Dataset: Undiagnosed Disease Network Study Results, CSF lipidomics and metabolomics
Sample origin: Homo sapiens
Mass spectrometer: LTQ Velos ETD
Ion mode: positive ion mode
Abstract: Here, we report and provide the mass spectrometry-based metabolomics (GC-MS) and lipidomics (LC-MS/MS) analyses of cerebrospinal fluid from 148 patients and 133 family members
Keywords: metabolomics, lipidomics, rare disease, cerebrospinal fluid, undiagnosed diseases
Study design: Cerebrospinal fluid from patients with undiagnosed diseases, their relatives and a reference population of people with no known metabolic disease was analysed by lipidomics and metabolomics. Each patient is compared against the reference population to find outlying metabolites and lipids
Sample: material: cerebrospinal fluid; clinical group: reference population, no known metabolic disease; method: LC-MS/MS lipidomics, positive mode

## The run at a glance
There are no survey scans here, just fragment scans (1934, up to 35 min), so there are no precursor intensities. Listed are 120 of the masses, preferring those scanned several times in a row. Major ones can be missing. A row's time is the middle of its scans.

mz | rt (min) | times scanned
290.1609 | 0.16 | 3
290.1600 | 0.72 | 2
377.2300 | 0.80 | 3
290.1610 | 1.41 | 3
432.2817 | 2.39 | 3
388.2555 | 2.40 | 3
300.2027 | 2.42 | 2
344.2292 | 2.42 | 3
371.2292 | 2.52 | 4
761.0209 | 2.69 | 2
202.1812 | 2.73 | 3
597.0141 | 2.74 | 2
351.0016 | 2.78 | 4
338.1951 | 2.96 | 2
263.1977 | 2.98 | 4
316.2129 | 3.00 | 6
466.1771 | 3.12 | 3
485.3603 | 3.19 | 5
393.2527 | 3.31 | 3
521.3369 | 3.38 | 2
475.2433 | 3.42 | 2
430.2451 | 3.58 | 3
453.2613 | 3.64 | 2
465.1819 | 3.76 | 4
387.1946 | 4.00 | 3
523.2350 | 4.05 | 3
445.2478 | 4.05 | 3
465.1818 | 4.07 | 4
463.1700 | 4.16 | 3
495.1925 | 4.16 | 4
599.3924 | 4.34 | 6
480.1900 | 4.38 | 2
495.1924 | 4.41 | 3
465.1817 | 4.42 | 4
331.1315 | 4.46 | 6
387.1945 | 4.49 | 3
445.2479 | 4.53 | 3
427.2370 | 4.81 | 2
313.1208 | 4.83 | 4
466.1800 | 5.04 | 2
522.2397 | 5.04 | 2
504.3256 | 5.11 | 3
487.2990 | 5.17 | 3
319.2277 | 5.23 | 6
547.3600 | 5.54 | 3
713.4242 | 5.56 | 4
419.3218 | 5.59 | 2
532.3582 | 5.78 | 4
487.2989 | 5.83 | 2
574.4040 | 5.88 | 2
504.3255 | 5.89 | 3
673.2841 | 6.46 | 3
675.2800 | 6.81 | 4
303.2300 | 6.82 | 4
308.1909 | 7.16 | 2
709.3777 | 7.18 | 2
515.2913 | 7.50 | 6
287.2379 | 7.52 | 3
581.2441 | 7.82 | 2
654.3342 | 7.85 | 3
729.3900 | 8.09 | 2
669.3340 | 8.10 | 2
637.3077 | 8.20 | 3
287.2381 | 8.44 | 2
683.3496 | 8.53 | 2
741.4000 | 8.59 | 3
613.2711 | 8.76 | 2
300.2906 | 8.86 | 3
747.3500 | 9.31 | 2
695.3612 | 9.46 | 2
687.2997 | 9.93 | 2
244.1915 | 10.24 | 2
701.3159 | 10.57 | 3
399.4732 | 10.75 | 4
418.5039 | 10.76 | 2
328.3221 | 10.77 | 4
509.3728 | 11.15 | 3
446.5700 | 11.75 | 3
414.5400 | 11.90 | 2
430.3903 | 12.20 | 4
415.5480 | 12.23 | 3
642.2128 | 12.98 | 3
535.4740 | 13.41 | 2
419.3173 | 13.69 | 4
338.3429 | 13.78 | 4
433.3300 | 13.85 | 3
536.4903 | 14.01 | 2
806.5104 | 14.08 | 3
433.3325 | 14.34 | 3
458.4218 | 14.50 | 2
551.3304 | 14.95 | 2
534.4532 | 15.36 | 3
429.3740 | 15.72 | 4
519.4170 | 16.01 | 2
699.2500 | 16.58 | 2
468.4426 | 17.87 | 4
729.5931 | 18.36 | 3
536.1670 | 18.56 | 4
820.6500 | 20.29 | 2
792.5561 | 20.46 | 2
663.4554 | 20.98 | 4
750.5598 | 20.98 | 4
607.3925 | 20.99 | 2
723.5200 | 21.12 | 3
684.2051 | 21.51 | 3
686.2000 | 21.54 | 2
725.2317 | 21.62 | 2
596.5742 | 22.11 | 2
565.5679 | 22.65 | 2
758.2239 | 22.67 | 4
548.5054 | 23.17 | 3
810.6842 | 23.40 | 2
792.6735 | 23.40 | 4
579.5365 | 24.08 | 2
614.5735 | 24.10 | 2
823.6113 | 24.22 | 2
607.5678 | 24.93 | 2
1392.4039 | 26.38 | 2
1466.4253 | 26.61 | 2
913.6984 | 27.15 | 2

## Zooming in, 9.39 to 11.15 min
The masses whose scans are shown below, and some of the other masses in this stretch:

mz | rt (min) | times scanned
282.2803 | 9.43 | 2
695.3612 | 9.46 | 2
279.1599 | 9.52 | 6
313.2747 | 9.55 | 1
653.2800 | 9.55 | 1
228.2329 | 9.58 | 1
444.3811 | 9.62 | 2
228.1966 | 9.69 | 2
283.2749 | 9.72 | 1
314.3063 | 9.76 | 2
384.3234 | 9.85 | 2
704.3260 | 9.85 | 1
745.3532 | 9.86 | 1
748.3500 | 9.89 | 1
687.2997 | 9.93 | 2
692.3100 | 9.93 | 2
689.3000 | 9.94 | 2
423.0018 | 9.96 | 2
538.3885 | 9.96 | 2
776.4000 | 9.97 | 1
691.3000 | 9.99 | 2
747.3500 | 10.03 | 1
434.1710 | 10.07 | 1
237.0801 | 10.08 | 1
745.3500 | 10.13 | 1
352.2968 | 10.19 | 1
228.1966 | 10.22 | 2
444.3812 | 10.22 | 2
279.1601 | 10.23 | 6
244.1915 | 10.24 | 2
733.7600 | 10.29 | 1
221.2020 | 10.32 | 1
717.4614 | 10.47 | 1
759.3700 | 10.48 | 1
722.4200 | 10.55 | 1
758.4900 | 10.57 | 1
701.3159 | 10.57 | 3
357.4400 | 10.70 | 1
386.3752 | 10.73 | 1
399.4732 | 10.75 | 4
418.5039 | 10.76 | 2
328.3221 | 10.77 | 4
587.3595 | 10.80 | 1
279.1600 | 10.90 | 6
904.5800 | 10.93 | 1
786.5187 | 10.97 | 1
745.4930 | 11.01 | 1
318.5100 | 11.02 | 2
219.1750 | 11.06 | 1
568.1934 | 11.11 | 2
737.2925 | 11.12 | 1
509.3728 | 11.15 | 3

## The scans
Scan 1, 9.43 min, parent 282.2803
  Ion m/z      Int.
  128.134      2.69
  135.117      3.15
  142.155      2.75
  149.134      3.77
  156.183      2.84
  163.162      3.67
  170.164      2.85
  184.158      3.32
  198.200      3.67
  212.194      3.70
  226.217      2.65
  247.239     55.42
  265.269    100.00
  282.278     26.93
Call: Ion formula C18H36NO+; adduct and structure open. A better scan would help confirm this. Some main peaks are unassigned, so the spectrum may be mixed.

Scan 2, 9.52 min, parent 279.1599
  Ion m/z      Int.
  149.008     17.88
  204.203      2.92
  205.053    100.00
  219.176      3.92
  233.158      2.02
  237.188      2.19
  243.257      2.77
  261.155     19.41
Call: Ion formula C16H23O4+; adduct and structure open. A better scan would help confirm this. Some main peaks are unassigned, so the spectrum may be mixed.

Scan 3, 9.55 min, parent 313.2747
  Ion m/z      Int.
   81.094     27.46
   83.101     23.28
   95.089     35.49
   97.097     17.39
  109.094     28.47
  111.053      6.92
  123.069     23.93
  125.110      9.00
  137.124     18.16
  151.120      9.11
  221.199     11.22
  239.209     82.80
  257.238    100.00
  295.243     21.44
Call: Ion formula C19H37O3+; adduct and structure open. A better scan would help confirm this.

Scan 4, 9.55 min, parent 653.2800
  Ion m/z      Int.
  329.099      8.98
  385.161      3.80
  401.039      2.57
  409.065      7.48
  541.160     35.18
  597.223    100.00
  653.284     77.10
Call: Candidate ion formulas, none certain: C36H40F3N2O6+, score 0.29. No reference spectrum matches.

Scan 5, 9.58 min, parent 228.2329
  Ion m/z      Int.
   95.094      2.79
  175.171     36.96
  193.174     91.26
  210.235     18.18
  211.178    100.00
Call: Ion formula C14H30NO+; adduct and structure open. A better scan would help confirm this. Some main peaks are unassigned, so the spectrum may be mixed.

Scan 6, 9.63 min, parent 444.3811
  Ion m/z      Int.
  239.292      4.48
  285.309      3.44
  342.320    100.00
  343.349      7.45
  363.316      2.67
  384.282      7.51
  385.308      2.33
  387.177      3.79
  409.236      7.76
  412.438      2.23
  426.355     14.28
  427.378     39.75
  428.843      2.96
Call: Best ion formula, uncertain: C24H50N3O4+. A better scan would help confirm this. Some main peaks are unassigned, so the spectrum may be mixed.

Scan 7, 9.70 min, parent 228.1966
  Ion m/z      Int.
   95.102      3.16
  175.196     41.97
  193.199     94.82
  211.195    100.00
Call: Best ion formula, uncertain: C13H26NO2+. A better scan would help confirm this. Some main peaks are unassigned, so the spectrum may be mixed.

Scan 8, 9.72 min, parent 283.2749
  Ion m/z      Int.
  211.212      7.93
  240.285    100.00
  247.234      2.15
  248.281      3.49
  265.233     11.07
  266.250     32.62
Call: Best ion formula, uncertain: C17H35N2O+. A better scan would help confirm this. Some main peaks are unassigned, so the spectrum may be mixed.

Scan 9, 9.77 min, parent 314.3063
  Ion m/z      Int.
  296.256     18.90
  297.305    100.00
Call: Best ion formula, uncertain: C19H40NO2+. Estimated probability 0.86.

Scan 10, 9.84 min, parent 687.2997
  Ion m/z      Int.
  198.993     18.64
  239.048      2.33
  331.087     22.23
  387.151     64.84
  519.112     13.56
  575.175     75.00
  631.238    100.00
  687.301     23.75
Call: Neutral losses: C4H8 to 631.238. Candidate ion formulas, none certain: C29H52O16P+, score 0.26. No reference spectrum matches.

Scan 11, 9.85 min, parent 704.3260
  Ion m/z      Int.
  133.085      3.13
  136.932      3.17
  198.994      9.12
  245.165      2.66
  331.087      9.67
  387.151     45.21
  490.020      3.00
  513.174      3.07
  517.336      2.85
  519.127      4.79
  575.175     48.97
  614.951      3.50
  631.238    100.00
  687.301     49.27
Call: Neutral losses: NH3 to 687.301. Formula: undetermined. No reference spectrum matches.

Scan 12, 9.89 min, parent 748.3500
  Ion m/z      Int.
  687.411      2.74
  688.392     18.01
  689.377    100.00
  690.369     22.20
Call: Candidate ion formulas, none certain: C33H59NNaO14S+, score 0.12. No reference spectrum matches.

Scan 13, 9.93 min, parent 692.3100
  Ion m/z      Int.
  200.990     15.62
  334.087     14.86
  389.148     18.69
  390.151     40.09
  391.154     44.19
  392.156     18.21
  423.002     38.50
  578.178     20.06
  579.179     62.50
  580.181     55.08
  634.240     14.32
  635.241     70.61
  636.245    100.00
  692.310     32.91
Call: Neutral losses: C4H8 to 636.245. Candidate ion formulas, none certain: C38H46NO11+, score 0.09. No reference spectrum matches.

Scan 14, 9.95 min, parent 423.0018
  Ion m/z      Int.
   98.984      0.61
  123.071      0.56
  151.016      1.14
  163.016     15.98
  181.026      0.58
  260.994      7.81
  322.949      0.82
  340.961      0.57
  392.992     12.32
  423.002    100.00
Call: Neutral losses: CH2O to 392.992. Candidate ion formulas, none certain: C17H13O9P2+, score 0.13; C17H14Cl2NaO7+, score 0.10. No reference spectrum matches.

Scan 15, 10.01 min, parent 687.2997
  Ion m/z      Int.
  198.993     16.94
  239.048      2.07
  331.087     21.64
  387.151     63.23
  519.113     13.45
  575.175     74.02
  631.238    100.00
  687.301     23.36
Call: Neutral losses: C4H8 to 631.238. Candidate ion formulas, none certain: C29H52O16P+, score 0.26. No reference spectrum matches.

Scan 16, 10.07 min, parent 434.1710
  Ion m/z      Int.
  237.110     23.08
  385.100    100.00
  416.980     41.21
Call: Best ion formula, uncertain: C22H26F2N3O2S+. A better scan would help confirm this. Some main peaks are unassigned, so the spectrum may be mixed.

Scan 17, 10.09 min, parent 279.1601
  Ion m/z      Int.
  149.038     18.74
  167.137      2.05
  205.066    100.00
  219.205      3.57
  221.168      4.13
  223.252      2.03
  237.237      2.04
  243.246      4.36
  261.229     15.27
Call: Ion formula C16H23O4+; adduct and structure open. A better scan would help confirm this. Some main peaks are unassigned, so the spectrum may be mixed.

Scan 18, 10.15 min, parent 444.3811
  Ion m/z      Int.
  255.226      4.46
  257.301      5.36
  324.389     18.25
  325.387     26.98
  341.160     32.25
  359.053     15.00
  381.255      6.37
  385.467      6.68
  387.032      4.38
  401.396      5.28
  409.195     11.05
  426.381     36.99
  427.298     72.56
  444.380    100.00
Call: Likely siloxane background ion. A better scan would help confirm this. Estimated probability 0.93.

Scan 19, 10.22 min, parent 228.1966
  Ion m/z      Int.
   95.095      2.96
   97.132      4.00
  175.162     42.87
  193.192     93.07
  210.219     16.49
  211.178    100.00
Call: Best ion formula, uncertain: C13H26NO2+. A better scan would help confirm this. Some main peaks are unassigned, so the spectrum may be mixed.

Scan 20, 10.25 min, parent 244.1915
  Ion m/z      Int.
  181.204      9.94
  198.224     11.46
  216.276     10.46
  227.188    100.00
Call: Best ion formula, uncertain: C13H26NO3+. Estimated probability 0.68.

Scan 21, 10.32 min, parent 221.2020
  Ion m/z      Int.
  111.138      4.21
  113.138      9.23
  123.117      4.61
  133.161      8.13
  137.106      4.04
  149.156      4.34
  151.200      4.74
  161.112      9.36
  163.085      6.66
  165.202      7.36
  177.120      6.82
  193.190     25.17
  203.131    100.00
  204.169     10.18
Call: Best ion formula, uncertain: C14H25N2+. A better scan would help confirm this.

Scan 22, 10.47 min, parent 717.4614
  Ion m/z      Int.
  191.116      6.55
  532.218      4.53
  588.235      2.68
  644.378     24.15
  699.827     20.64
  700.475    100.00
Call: Best ion formula, uncertain: C42H61N4O6+. A better scan would help confirm this. Some main peaks are unassigned, so the spectrum may be mixed.

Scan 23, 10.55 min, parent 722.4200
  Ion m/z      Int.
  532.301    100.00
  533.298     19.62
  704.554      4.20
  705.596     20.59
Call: Best ion formula, uncertain: C42H57N3NaO6+. A better scan would help confirm this. Estimated probability 0.52.
Fragment ions: 532.301 C31H43NNaO5+
Ranked candidates for C42H57N3O6 [M+Na]+: Antioxidant TH-1790, Cc1cc(C(C)(C)C)c(O)c(C)c1Cn1c(=O)n(Cc2c(C)cc(C(C)(C)C)c(O)c2C)c(=O)n(Cc2c(C)cc(C(C)(C)C)c(O)c2C)c1=O (0.25); something else (0.75)

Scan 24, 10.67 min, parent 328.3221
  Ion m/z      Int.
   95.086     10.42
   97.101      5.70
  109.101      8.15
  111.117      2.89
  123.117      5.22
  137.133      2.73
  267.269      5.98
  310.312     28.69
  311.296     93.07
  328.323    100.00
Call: [M+H]+ of C20H41NO2; probably NAE 18:0, CCCCCCCCCCCCCCCCCC(=O)NCCO or a near isomer. Estimated probability 0.70. Likely class: Organonitrogen compounds.
Fragment ions: 328.323 C20H42NO2+ (precursor); 311.296 C20H39O2+; 310.312 C20H40NO+; 267.269 C18H35O+; 123.117 C9H15+; 109.101 C8H13+; 97.101 C7H13+; 95.086 C7H11+

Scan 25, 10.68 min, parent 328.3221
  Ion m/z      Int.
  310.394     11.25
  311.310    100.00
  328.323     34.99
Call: Ion formula C20H42NO2+; adduct and structure open. A better scan would help confirm this. Some main peaks are unassigned, so the spectrum may be mixed.

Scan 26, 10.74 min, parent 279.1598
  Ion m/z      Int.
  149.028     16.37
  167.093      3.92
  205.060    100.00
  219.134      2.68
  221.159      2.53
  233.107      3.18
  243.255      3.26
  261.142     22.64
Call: Ion formula C16H23O4+; adduct and structure open. A better scan would help confirm this. Some main peaks are unassigned, so the spectrum may be mixed.

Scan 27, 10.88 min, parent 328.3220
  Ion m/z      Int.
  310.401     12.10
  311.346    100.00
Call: Best ion formula, uncertain: C20H42NO2+. A better scan would help confirm this. Some main peaks are unassigned, so the spectrum may be mixed.

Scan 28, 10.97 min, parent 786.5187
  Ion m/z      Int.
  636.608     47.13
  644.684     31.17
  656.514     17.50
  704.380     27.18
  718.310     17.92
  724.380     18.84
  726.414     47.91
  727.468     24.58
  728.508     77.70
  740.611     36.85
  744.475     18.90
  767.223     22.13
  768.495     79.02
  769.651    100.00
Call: Neutral losses: C3H6 to 744.475. Formula: undetermined. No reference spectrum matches.

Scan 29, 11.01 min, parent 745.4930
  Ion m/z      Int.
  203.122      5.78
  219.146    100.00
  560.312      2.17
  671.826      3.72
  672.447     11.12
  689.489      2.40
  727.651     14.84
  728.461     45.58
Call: Best ion formula, uncertain: C44H65N4O6+. This ion alone may not settle the call. Estimated probability 0.70.
Fragment ions: 728.461 C44H62N3O6+; 219.146 C8H19N4O3+

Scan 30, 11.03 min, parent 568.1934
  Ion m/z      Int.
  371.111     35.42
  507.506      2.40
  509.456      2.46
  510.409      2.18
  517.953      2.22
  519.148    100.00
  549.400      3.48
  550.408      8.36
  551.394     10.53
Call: Likely siloxane background ion. A better scan would help confirm this. Estimated probability 0.93.

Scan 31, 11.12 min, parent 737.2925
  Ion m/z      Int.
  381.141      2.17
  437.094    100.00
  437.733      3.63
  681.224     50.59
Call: Candidate ion formulas, none certain: C32H49O19+, score 0.20. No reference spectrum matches.

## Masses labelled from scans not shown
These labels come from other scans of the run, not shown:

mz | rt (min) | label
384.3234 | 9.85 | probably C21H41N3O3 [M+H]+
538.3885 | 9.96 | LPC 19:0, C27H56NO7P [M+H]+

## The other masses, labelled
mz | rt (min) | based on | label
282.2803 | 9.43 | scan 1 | probably C18H36NO+ (the spectrum may be mixed)
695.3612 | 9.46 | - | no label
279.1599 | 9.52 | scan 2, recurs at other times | probably C16H23O4+ (the spectrum may be mixed) (perhaps background, or a peak's tail)
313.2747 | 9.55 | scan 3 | probably C19H37O3+
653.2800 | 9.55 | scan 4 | no label
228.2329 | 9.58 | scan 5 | probably C14H30NO+ (the spectrum may be mixed)
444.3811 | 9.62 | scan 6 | tentatively C24H50N3O4+ (the spectrum may be mixed)
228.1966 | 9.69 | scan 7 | tentatively C13H26NO2+ (the spectrum may be mixed)
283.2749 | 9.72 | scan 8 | tentatively C17H35N2O+ (the spectrum may be mixed)
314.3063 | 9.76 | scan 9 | tentatively C19H40NO2+
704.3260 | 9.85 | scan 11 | no label
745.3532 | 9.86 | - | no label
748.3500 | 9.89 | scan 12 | no label
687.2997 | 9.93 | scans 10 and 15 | no label
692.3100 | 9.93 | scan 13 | no label
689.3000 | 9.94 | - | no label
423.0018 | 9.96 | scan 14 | no label
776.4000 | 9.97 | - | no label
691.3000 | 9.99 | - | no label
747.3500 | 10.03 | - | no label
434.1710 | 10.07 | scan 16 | tentatively C22H26F2N3O2S+ (the spectrum may be mixed)
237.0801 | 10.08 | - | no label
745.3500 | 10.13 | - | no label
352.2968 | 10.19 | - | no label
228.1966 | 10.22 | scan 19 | tentatively C13H26NO2+ (the spectrum may be mixed)
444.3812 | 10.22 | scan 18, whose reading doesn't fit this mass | no label
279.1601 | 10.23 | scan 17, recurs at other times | probably C16H23O4+ (the spectrum may be mixed) (perhaps background, or a peak's tail)
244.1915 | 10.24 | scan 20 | tentatively C13H26NO3+
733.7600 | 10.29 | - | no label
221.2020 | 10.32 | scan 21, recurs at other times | tentatively C14H25N2+ (perhaps background, or a peak's tail)
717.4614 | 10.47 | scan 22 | tentatively C42H61N4O6+ (the spectrum may be mixed)
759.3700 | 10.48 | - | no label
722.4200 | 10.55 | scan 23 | tentatively C42H57N3NaO6+
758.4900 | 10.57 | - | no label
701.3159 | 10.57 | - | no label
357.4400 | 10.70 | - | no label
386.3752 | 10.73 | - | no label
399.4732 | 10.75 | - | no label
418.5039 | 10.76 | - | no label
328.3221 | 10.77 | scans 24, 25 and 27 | likely NAE 18:0 or an isomer, C20H41NO2 [M+H]+
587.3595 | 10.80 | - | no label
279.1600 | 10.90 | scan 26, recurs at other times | probably C16H23O4+ (the spectrum may be mixed) (perhaps background, or a peak's tail)
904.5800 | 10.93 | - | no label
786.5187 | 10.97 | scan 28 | no label
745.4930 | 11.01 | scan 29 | tentatively C44H65N4O6+
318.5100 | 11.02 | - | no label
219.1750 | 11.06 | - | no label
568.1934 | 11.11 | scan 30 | probably a siloxane background ion
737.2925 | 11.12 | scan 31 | no label
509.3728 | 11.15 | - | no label